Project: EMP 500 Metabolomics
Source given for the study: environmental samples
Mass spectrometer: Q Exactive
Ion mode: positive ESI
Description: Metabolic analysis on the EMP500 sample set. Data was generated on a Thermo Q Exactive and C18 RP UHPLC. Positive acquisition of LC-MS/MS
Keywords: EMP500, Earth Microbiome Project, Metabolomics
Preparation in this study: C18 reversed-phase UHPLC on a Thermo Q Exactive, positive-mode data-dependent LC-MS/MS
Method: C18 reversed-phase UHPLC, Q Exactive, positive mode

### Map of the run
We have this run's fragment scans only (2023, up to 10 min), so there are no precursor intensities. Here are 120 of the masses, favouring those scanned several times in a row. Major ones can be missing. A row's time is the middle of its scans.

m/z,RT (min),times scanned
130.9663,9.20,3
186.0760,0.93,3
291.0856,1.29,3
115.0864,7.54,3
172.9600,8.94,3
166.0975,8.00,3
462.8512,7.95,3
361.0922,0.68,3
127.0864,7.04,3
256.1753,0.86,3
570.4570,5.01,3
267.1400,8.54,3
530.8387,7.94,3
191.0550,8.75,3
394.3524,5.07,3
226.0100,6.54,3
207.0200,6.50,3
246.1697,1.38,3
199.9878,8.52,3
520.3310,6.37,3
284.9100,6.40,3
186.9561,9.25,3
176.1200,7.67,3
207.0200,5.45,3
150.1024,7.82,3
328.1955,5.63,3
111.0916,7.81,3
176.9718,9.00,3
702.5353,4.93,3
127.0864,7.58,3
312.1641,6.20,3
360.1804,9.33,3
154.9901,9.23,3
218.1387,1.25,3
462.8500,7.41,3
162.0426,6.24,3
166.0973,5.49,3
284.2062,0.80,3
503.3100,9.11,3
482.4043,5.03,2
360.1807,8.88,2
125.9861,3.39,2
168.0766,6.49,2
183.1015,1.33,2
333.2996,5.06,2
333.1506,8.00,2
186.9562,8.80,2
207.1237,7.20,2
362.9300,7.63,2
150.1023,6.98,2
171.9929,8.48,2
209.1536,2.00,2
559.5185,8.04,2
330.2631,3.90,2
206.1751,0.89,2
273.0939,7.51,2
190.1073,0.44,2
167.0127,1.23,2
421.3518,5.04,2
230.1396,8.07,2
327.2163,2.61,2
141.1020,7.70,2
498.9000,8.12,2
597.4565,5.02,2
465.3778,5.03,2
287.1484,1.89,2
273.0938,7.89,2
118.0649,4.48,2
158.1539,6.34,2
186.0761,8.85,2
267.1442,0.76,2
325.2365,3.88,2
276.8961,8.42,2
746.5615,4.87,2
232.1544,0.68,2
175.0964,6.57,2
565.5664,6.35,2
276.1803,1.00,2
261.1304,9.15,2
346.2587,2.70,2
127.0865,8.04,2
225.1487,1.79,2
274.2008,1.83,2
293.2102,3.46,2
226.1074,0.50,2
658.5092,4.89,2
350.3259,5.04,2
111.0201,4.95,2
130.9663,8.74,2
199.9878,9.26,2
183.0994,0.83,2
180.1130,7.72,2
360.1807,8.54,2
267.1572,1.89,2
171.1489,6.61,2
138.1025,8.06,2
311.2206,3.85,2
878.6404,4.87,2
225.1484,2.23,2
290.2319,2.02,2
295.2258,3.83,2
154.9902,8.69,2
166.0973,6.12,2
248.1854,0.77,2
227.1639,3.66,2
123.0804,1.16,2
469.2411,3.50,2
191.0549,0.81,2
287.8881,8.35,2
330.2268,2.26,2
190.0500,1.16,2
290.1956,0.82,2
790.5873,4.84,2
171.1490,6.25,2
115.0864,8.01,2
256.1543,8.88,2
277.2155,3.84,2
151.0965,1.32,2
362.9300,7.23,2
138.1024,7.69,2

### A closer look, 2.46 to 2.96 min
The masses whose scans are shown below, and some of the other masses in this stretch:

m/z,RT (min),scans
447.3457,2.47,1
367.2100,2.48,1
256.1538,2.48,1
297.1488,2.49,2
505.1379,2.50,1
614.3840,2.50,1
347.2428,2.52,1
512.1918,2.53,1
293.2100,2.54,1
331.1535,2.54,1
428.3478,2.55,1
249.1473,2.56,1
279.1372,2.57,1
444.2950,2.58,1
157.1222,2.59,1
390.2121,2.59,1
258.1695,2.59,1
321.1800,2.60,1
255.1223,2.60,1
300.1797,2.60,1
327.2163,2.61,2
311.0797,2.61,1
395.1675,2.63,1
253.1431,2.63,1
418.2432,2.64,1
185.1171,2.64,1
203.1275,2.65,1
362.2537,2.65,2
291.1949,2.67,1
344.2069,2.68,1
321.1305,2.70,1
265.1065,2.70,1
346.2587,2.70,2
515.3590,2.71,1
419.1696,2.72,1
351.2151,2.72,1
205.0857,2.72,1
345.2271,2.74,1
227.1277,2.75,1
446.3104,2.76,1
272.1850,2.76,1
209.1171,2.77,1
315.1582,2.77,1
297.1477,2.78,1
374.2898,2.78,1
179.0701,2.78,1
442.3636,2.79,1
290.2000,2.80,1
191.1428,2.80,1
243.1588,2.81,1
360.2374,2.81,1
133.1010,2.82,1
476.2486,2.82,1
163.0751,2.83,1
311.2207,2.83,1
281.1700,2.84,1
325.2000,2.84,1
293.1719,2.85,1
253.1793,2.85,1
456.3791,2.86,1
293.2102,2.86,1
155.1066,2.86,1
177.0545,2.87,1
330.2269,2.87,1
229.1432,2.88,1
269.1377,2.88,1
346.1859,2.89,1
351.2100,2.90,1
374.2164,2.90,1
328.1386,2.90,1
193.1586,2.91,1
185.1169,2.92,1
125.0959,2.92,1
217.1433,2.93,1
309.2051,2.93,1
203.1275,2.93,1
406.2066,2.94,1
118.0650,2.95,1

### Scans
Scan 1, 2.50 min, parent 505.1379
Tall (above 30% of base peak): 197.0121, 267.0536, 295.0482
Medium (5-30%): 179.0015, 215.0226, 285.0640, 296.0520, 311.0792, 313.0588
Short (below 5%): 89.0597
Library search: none. Tentative formulas, best first: C21H29O12S+ 0.18; C22H25N4O8S+ 0.14.

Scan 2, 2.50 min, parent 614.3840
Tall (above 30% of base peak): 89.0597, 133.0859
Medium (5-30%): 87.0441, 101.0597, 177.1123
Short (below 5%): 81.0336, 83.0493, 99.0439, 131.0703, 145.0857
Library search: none. No confident formula. Small ions: 133.0859 C6H13O3+, 101.0597 C5H9O2+, 89.0597 C4H9O2+, 87.0441 C4H7O2+.

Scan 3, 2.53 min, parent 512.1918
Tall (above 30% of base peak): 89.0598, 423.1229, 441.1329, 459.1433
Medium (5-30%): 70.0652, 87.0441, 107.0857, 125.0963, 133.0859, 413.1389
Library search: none. Tentative formulas, best first: C27H30NO9+ 0.77. Assuming C27H30NO9+: fragments: 459.1433 C27H23O7+, 441.1329 C27H21O6+, 423.1229 C27H19O5+, 413.1389 C26H21O5+, 133.0859 C6H13O3+, 125.0963 C8H13O+, 107.0857 C8H11+, 89.0598 C4H9O2+, 87.0441 C4H7O2+, 70.0652 C4H8N+.

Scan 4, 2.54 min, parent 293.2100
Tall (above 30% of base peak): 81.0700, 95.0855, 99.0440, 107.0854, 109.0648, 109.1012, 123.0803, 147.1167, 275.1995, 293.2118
Ion formula C18H29O3+; adduct and structure open.
Peak assignments:
- 81.0700: C6H9+
- 95.0855: C7H11+
- 99.0440: C5H7O2+
- 107.0854: C8H11+
- 109.0648: C7H9O+
- 109.1012: C8H13+
- 123.0803: C8H11O+
- 147.1167: C11H15+
- 275.1995: C18H27O2+ (loss of H2O)
- 293.2118: C18H29O3+ precursor

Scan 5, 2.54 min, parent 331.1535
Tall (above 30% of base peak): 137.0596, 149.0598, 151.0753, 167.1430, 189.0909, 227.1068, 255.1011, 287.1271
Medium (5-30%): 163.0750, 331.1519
Ion formula C19H23O5+; adduct and structure open.
Peak assignments:
- 137.0596: C8H9O2+
- 149.0598: C9H9O2+
- 151.0753: C9H11O2+
- 163.0750: C10H11O2+
- 167.1430: C11H19O+
- 189.0909: C12H13O2+
- 227.1068: C15H15O2+
- 255.1011: C16H15O3+ (loss of C3H8O2)
- 287.1271: C17H19O4+ (loss of C2H4O)
- 331.1519: C19H23O5+ precursor

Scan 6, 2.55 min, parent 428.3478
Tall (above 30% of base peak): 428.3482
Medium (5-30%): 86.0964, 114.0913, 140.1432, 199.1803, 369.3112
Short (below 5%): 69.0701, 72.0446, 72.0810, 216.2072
Likely formula C23H45N3O4 ([M+H]+, ion C23H46N3O4+).
Structure candidates for C23H45N3O4 [M+H]+, most likely first:
- CC(=O)NCCCCNCCCCCNC(=O)CCCCCCCCCCC(=O)O (in silico) (0.15)
- not listed (0.85)
Peak assignments:
- 69.0701: C5H9+
- 72.0446: C3H6NO+
- 72.0810: C4H10N+
- 86.0964: C5H12N+
- 114.0913: C6H12NO+
- 140.1432: C9H18N+
- 199.1803: C11H23N2O+
- 216.2072: C11H26N3O+
- 369.3112: C21H41N2O3+ (loss of C2H5NO)
- 428.3482: C23H46N3O4+ precursor

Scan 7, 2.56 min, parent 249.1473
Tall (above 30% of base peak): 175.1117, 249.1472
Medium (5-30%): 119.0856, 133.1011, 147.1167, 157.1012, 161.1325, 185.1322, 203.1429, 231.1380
Ion formula C15H21O3+; adduct and structure open.
Peak assignments:
- 119.0856: C9H11+
- 133.1011: C10H13+
- 147.1167: C11H15+
- 157.1012: C12H13+ (loss of C3H8O3)
- 161.1325: C12H17+ (loss of C3H4O3)
- 175.1117: C12H15O+ (loss of C3H6O2)
- 185.1322: C14H17+ (loss of CH2O2 + H2O)
- 203.1429: C14H19O+ (loss of CH2O2)
- 231.1380: C15H19O2+ (loss of H2O)
- 249.1472: C15H21O3+ precursor

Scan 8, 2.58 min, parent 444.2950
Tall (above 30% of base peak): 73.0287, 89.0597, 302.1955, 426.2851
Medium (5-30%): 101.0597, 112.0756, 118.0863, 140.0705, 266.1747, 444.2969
Ion formula C23H42NO7+; adduct and structure open.
Peak assignments:
- 73.0287: C3H5O2+
- 89.0597: C4H9O2+
- 101.0597: C5H9O2+
- 112.0756: C6H10NO+
- 118.0863: C5H12NO2+
- 140.0705: C7H10NO2+
- 266.1747: C15H24NO3+
- 302.1955: C15H28NO5+
- 426.2851: C23H40NO6+ (loss of H2O)
- 444.2969: C23H42NO7+ precursor

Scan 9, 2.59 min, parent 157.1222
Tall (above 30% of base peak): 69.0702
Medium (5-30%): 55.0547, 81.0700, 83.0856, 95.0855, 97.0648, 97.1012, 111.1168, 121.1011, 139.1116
Likely formula C9H16O2 ([M+H]+, ion C9H17O2+).
Structure candidates for C9H16O2 [M+H]+, most likely first:
- Delta-nonalactone, CCCCC1CCCC(=O)O1 (0.05)
- 5-butan-2-yl-3-methyloxolan-2-one, CCC(C)C1CC(C)C(=O)O1 (0.04)
- 3-methyl-6-propyloxan-2-one, CCCC1CCC(C)C(=O)O1 (0.04)
- 7-ethyl-3-methyloxepan-2-one, CCC1CCCC(C)C(=O)O1 (0.04)
- not listed (0.83)
Peak assignments:
- 55.0547: C4H7+
- 69.0702: C5H9+ (loss of C4H8O2)
- 81.0700: C6H9+ (loss of C3H8O2)
- 83.0856: C6H11+ (loss of C3H6O2)
- 95.0855: C7H11+ (loss of C2H6O2)
- 97.0648: C6H9O+ (loss of C3H8O)
- 97.1012: C7H13+ (loss of C2H4O2)
- 111.1168: C8H15+ (loss of CH2O2)
- 121.1011: C9H13+ (loss of 2 H2O)
- 139.1116: C9H15O+ (loss of H2O)

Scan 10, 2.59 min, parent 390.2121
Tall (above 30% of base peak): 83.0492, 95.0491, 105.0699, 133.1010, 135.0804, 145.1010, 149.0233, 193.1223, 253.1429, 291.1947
Likely formula C18H28O8 ([M+NH4]+, ion C18H32NO8+).
Peak assignments:
- 83.0492: C5H7O+
- 95.0491: C6H7O+
- 105.0699: C8H9+
- 133.1010: C10H13+
- 135.0804: C9H11O+
- 145.1010: C11H13+
- 149.0233: C8H5O3+
- 193.1223: C12H17O2+
- 253.1429: C14H21O4+

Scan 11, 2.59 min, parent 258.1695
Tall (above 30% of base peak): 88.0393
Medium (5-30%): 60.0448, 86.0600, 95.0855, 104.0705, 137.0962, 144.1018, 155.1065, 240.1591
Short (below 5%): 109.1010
Likely formula C13H23NO4 ([M+H]+, ion C13H24NO4+).
Peak assignments:
- 60.0448: C2H6NO+
- 86.0600: C4H8NO+
- 88.0393: C3H6NO2+
- 95.0855: C7H11+
- 104.0705: C4H10NO2+
- 109.1010: C8H13+
- 137.0962: C9H13O+
- 144.1018: C7H14NO2+
- 155.1065: C9H15O2+
- 240.1591: C13H22NO3+ (loss of H2O)

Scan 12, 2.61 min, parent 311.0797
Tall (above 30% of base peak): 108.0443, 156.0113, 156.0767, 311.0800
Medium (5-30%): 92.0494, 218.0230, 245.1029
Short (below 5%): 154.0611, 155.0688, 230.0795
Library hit: Sulfadimethoxine; C12H14N4O4S; [M+H]+; COc1cc(NS(=O)(=O)c2ccc(N)cc2)nc(OC)n1. Could also be Sulfadoxine (COc1ncnc(NS(=O)(=O)c2ccc(N)cc2)c1OC).
Peak assignments:
- 92.0494: C6H6N+
- 108.0443: C6H6NO+
- 154.0611: C6H8N3O2+
- 156.0113: C6H6NO2S+
- 156.0767: C6H10N3O2+
- 218.0230: C6H8N3O4S+ (loss of C6H7N)
- 245.1029: C12H13N4O2+ (loss of H2O2S)
- 311.0800: C12H15N4O4S+ precursor

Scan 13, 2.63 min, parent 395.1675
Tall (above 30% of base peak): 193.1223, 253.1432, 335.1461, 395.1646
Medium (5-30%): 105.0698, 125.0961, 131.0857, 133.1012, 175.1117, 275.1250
Comes out with scan 10, and the two masses fit one molecule, C18H28O8, as [M+NH4]+ there and [M+Na]+ here. Without that clue: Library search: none. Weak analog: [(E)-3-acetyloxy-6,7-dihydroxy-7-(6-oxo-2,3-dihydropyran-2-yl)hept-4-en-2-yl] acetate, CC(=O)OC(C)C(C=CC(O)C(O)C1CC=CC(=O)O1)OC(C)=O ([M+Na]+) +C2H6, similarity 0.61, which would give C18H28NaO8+. Tentative formulas, best first: C18H28NaO8+ 0.29. Losses from the precursor: C2H4O2 to 335.1461. Small ions: 133.1012 C10H13+, 131.0857 C10H11+, 125.0961 C8H13O+, 105.0698 C8H9+.

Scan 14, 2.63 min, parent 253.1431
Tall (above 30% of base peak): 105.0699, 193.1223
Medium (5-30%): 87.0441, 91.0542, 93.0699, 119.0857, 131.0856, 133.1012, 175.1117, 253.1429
Ion formula C14H21O4+; adduct and structure open.
Peak assignments:
- 87.0441: C4H7O2+
- 91.0542: C7H7+
- 93.0699: C7H9+
- 105.0699: C8H9+
- 119.0857: C9H11+
- 131.0856: C10H11+
- 133.1012: C10H13+
- 175.1117: C12H15O+ (loss of C2H6O3)
- 193.1223: C12H17O2+ (loss of C2H4O2)
- 253.1429: C14H21O4+ precursor

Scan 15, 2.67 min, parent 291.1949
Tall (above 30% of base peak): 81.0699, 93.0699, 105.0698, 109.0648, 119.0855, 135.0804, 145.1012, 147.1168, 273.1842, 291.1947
Ion formula C18H27O3+; adduct and structure open.
Peak assignments:
- 81.0699: C6H9+
- 93.0699: C7H9+
- 105.0698: C8H9+
- 109.0648: C7H9O+
- 119.0855: C9H11+
- 135.0804: C9H11O+
- 145.1012: C11H13+
- 147.1168: C11H15+
- 273.1842: C18H25O2+ (loss of H2O)
- 291.1947: C18H27O3+ precursor

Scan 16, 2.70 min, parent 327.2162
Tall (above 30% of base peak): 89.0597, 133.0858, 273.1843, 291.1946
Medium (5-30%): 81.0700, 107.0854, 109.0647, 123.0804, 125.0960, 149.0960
Likely formula C18H30O5 ([M+H]+, ion C18H31O5+).
Peak assignments:
- 81.0700: C6H9+
- 107.0854: C8H11+
- 109.0647: C7H9O+
- 123.0804: C8H11O+
- 125.0960: C8H13O+
- 149.0960: C10H13O+
- 273.1843: C18H25O2+ (loss of 3 H2O)
- 291.1946: C18H27O3+ (loss of 2 H2O)

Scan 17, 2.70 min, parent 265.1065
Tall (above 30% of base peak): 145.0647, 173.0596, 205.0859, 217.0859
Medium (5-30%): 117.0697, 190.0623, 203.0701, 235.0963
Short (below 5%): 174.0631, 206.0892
Ion formula C14H17O5+; adduct and structure open.
Peak assignments:
- 117.0697: C9H9+
- 145.0647: C10H9O+
- 173.0596: C11H9O2+ (loss of C3H8O3)
- 190.0623: C11H10O3+•
- 203.0701: C12H11O3+ (loss of C2H6O2)
- 205.0859: C12H13O3+ (loss of C2H4O2)
- 217.0859: C13H13O3+ (loss of CH4O2)
- 235.0963: C13H15O4+ (loss of CH2O)

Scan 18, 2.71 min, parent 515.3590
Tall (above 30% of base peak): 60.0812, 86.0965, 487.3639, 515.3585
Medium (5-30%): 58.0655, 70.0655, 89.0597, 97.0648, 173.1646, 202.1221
Ion formula C29H47N4O4+; adduct and structure open.
Peak assignments:
- 58.0655: C3H8N+
- 60.0812: C3H10N+
- 70.0655: C4H8N+
- 86.0965: C5H12N+
- 97.0648: C6H9O+
- 173.1646: C9H21N2O+
- 202.1221: C13H16NO+
- 487.3639: C28H47N4O3+ (loss of CO)
- 515.3585: C29H47N4O4+ precursor

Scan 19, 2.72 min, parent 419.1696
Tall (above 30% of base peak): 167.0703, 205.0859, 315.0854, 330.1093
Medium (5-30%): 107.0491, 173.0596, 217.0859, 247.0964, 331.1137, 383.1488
Level 3: C22H26O8 | [M+H]+ | syringaresinol or isomer | COc1cc(C2OCC3C(c4cc(OC)c(O)c(OC)c4)OCC23)cc(OC)c1O.
Peak assignments:
- 107.0491: C7H7O+
- 167.0703: C9H11O3+
- 173.0596: C11H9O2+
- 205.0859: C12H13O3+
- 217.0859: C13H13O3+
- 247.0964: C14H15O4+
- 315.0854: C17H15O6+
- 330.1093: C18H18O6+•

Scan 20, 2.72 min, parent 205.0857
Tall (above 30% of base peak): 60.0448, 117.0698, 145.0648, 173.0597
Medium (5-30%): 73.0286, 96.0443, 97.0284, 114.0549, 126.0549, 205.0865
Ion formula C12H13O3+; adduct and structure open.
Peak assignments:
- 73.0286: C3H5O2+
- 97.0284: C5H5O2+
- 117.0698: C9H9+ (loss of C3H4O3)
- 145.0648: C10H9O+ (loss of C2H4O2)
- 173.0597: C11H9O2+ (loss of CH4O)
- 205.0865: C12H13O3+ precursor

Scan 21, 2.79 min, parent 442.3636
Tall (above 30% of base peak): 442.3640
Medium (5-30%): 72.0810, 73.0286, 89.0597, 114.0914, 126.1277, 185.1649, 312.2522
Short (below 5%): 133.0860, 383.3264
Likely formula C24H47N3O4 ([M+H]+, ion C24H48N3O4+).
Structure candidates for C24H47N3O4 [M+H]+, most likely first:
- CC(=O)NCCCCNCCCCNC(=O)CCCCCCCCCCCCC(=O)O (in silico) (0.15)
- not listed (0.85)
Peak assignments:
- 72.0810: C4H10N+
- 73.0286: C3H5O2+
- 114.0914: C6H12NO+
- 126.1277: C8H16N+
- 185.1649: C10H21N2O+
- 312.2522: C18H34NO3+
- 383.3264: C22H43N2O3+ (loss of C2H5NO)
- 442.3640: C24H48N3O4+ precursor

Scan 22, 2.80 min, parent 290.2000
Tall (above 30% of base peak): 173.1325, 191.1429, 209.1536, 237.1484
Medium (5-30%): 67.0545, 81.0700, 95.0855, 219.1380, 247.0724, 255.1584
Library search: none. No confident formula. Small ions: 95.0855 C7H11+, 81.0700 C6H9+, 67.0545 C5H7+.

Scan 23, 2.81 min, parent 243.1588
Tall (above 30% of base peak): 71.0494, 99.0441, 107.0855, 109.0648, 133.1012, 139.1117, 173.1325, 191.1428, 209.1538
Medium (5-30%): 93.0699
Likely formula C13H22O4 ([M+H]+, ion C13H23O4+).
Peak assignments:
- 71.0494: C4H7O+
- 93.0699: C7H9+
- 99.0441: C5H7O2+
- 107.0855: C8H11+
- 109.0648: C7H9O+
- 133.1012: C10H13+
- 139.1117: C9H15O+

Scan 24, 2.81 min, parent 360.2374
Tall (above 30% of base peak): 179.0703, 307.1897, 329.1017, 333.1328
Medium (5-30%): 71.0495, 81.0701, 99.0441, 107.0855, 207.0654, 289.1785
Likely formula C18H30O6 ([M+NH4]+, ion C18H34NO6+).
Peak assignments:
- 71.0495: C4H7O+
- 81.0701: C6H9+
- 99.0441: C5H7O2+
- 107.0855: C8H11+
- 179.0703: C10H11O3+
- 289.1785: C18H25O3+
- 307.1897: C18H27O4+ (loss of 2 H2O + NH3)

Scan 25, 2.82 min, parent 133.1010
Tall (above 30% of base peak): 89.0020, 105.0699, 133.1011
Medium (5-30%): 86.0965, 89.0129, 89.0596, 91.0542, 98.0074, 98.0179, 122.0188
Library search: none. No confident formula. Losses from the precursor: C2H4 to 105.0699, C3H6 to 91.0542. Small ions: 105.0699 C8H9+, 91.0542 C7H7+.

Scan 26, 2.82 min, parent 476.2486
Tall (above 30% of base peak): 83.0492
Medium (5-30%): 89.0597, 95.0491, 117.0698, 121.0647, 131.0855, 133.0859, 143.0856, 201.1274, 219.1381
Likely formula C22H34O10 ([M+NH4]+, ion C22H38NO10+).
Peak assignments:
- 83.0492: C5H7O+
- 89.0597: C4H9O2+
- 95.0491: C6H7O+
- 117.0698: C9H9+
- 121.0647: C8H9O+
- 131.0855: C10H11+
- 133.0859: C6H13O3+
- 143.0856: C11H11+
- 201.1274: C14H17O+
- 219.1381: C14H19O2+

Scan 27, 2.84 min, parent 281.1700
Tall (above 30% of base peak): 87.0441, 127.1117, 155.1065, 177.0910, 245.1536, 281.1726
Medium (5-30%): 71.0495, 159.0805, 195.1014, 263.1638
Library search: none. Tentative formulas, best first: C11H25N2O6+ 0.13. Small ions: 127.1117 C8H15O+, 87.0441 C4H7O2+, 71.0495 C4H7O+.

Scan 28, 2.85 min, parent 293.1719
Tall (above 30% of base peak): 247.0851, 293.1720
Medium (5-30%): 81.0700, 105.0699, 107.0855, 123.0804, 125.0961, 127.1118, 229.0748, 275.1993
Ion formula probably C15H26NaO4+. This spectrum alone may not be enough to confirm it.
Peak assignments:
- 81.0700: C6H9+
- 105.0699: C8H9+
- 107.0855: C8H11+
- 123.0804: C8H11O+
- 125.0961: C8H13O+
- 127.1118: C8H15O+
- 293.1720: C15H26NaO4+ precursor

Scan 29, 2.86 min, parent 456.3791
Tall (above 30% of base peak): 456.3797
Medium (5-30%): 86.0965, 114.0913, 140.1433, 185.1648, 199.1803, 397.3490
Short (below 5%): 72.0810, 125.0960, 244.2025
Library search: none. Tentative formulas, best first: C25H50N3O4+ 0.47. Small ions: 140.1433 C9H18N+, 114.0913 C6H12NO+, 86.0965 C5H12N+, 72.0810 C4H10N+.

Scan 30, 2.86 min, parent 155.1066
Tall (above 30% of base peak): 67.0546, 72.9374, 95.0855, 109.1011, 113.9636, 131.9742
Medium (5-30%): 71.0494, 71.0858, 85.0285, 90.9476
Ion formula C9H15O2+; adduct and structure open.
Peak assignments:
- 67.0546: C5H7+ (loss of C4H8O2)
- 71.0494: C4H7O+ (loss of C5H8O)
- 71.0858: C5H11+ (loss of C4H4O2)
- 85.0285: C4H5O2+ (loss of C5H10)
- 95.0855: C7H11+ (loss of C2H4O2)
- 109.1011: C8H13+ (loss of CH2O2)

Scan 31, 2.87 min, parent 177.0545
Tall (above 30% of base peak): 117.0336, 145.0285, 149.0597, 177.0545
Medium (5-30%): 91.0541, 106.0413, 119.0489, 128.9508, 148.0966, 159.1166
Likely formula C10H8O3 ([M+H]+, ion C10H9O3+).
Peak assignments:
- 91.0541: C7H7+ (loss of C3H2O3)
- 106.0413: C7H6O+•
- 117.0336: C8H5O+ (loss of C2H4O2)
- 119.0489: C8H7O+ (loss of C2H2O2)
- 145.0285: C9H5O2+ (loss of CH4O)
- 149.0597: C9H9O2+ (loss of CO)
- 177.0545: C10H9O3+ precursor

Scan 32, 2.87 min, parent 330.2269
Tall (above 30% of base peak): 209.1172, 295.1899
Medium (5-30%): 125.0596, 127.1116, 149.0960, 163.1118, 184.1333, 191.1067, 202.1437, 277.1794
Likely formula C17H28O5 ([M+NH4]+, ion C17H32NO5+). Much of the strong signal is not assigned to this ion.

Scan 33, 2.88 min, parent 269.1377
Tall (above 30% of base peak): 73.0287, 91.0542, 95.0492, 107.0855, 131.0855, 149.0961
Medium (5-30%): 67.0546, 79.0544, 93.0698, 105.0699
Likely formula C14H20O5 ([M+H]+, ion C14H21O5+).
Peak assignments:
- 67.0546: C5H7+
- 73.0287: C3H5O2+
- 79.0544: C6H7+
- 91.0542: C7H7+
- 93.0698: C7H9+
- 95.0492: C6H7O+
- 105.0699: C8H9+
- 107.0855: C8H11+
- 131.0855: C10H11+
- 149.0961: C10H13O+

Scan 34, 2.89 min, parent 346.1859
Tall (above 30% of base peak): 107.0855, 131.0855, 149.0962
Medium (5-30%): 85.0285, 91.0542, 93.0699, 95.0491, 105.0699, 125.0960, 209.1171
Likely formula C16H24O7 ([M+NH4]+, ion C16H28NO7+).
Peak assignments:
- 85.0285: C4H5O2+
- 91.0542: C7H7+
- 93.0699: C7H9+
- 95.0491: C6H7O+
- 105.0699: C8H9+
- 107.0855: C8H11+
- 125.0960: C8H13O+
- 131.0855: C10H11+
- 149.0962: C10H13O+
- 209.1171: C12H17O3+

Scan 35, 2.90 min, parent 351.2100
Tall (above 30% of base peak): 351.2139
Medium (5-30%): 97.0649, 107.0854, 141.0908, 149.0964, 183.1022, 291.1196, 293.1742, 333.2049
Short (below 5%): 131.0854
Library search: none. No confident formula. Small ions: 149.0964 C10H13O+, 131.0854 C10H11+, 107.0854 C8H11+, 97.0649 C6H9O+.

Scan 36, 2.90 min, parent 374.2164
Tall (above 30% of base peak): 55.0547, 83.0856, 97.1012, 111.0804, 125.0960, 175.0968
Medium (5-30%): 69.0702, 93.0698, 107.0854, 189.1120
Ion formula probably C18H32NO7+.
Peak assignments:
- 55.0547: C4H7+
- 69.0702: C5H9+
- 83.0856: C6H11+
- 93.0698: C7H9+
- 97.1012: C7H13+
- 107.0854: C8H11+
- 111.0804: C7H11O+
- 125.0960: C8H13O+
- 175.0968: C8H15O4+
- 189.1120: C9H17O4+

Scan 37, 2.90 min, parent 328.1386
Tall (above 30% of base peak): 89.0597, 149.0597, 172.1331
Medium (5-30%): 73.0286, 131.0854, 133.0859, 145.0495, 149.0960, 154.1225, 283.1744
Ion formula probably C15H22NO7+.
Peak assignments:
- 73.0286: C3H5O2+
- 89.0597: C4H9O2+
- 131.0854: C10H11+
- 133.0859: C6H13O3+
- 145.0495: C6H9O4+
- 149.0597: C9H9O2+
- 149.0960: C10H13O+
- 154.1225: C9H16NO+
- 172.1331: C9H18NO2+

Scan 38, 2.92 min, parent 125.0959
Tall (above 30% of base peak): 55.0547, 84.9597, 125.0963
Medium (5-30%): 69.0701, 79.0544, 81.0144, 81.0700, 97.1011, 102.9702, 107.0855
Ion formula C8H13O+; adduct and structure open. Possibly formed in the source.
Peak assignments:
- 55.0547: C4H7+ (loss of C4H6O)
- 69.0701: C5H9+ (loss of C3H4O)
- 79.0544: C6H7+ (loss of C2H6O)
- 81.0700: C6H9+ (loss of C2H4O)
- 97.1011: C7H13+ (loss of CO)
- 107.0855: C8H11+ (loss of H2O)
- 125.0963: C8H13O+ precursor

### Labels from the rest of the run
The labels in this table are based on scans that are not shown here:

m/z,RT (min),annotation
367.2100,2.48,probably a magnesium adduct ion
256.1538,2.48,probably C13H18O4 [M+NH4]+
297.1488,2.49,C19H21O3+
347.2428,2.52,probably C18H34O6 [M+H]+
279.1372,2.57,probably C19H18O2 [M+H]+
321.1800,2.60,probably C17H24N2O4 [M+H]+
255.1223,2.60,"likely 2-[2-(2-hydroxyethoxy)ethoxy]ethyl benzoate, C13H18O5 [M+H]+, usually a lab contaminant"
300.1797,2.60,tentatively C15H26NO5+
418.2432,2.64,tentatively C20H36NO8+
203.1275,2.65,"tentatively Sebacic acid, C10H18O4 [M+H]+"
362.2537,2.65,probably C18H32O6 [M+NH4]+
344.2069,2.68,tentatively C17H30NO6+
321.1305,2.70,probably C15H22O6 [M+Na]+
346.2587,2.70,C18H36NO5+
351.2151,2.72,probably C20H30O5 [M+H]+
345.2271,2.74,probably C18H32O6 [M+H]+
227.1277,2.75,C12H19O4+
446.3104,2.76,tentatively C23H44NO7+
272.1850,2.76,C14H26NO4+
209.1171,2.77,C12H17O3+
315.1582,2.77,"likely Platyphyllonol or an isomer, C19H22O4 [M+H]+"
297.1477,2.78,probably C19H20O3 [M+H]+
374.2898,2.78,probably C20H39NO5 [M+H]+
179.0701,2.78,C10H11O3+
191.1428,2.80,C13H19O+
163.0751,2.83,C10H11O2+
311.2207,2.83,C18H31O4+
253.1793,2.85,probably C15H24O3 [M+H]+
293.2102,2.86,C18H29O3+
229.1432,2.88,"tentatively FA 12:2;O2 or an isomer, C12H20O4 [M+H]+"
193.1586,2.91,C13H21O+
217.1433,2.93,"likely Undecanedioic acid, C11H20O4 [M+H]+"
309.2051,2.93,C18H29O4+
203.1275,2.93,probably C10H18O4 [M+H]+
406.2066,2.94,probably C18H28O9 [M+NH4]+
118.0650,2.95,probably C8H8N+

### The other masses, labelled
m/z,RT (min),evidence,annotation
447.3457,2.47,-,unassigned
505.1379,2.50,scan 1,unassigned
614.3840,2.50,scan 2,unassigned
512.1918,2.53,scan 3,unassigned
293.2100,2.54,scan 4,C18H29O3+
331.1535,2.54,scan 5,C19H23O5+
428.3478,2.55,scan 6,probably C23H45N3O4 [M+H]+
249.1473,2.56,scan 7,C15H21O3+
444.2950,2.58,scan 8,C23H42NO7+
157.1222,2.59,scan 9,probably C9H16O2 [M+H]+
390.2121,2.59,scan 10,probably C18H28O8 [M+NH4]+
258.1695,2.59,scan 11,probably C13H23NO4 [M+H]+
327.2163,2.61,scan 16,probably C18H30O5 [M+H]+
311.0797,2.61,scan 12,"putatively Sulfadimethoxine or an isomer, C12H14N4O4S [M+H]+, often an added standard"
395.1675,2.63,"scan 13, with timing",probably [M+Na]+ of the molecule that gives 390.2121 (C18H28O8)
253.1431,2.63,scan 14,C14H21O4+
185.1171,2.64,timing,probably [M+H-H2O]+ of the molecule that gives 203.1275 (tentatively Sebacic acid)
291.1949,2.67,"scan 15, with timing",probably [M+H-2H2O]+ of the molecule that gives 327.2163 (C18H30O5)
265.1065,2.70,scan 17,C14H17O5+
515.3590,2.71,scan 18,C29H47N4O4+
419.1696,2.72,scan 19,"tentatively syringaresinol or an isomer, C22H26O8 [M+H]+"
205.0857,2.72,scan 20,C12H13O3+
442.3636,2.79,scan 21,probably C24H47N3O4 [M+H]+
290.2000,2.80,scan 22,unassigned
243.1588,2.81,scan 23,probably C13H22O4 [M+H]+
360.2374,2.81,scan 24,probably C18H30O6 [M+NH4]+
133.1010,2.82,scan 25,unassigned
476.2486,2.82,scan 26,probably C22H34O10 [M+NH4]+
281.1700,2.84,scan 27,unassigned
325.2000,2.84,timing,probably [M+H-H2O]+ of the molecule that gives 360.2374 (C18H30O6)
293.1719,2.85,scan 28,tentatively C15H26NaO4+
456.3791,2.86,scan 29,unassigned
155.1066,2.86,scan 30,C9H15O2+
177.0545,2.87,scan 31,probably C10H8O3 [M+H]+
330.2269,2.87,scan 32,probably C17H28O5 [M+NH4]+ (the spectrum may be mixed)
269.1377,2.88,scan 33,probably C14H20O5 [M+H]+
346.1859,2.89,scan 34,probably C16H24O7 [M+NH4]+
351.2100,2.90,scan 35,unassigned
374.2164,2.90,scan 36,tentatively C18H32NO7+
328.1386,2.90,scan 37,tentatively C15H22NO7+
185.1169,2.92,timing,probably [M+H-H2O]+ of the molecule that gives 203.1275 (C10H18O4)
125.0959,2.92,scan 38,C8H13O+

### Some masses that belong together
- At 2.59 min, 2 masses probably come from one molecule, C18H28O8: 390.2121 [M+NH4]+ and 395.1675 [M+Na]+.
- At 2.61 min, 2 masses probably come from one molecule, C18H30O5: 327.2163 [M+H]+ and 291.1949 [M+H-2H2O]+.
- At 2.65 min, 2 masses probably come from one molecule, tentatively Sebacic acid (C10H18O4): 203.1275 [M+H]+ and 185.1171 [M+H-H2O]+.
- At 2.81 min, 2 masses probably come from one molecule, C18H30O6: 360.2374 [M+NH4]+ and 325.2000 [M+H-H2O]+.
- At 2.93 min, 2 masses probably come from one molecule, C10H18O4: 203.1275 [M+H]+ and 185.1169 [M+H-H2O]+.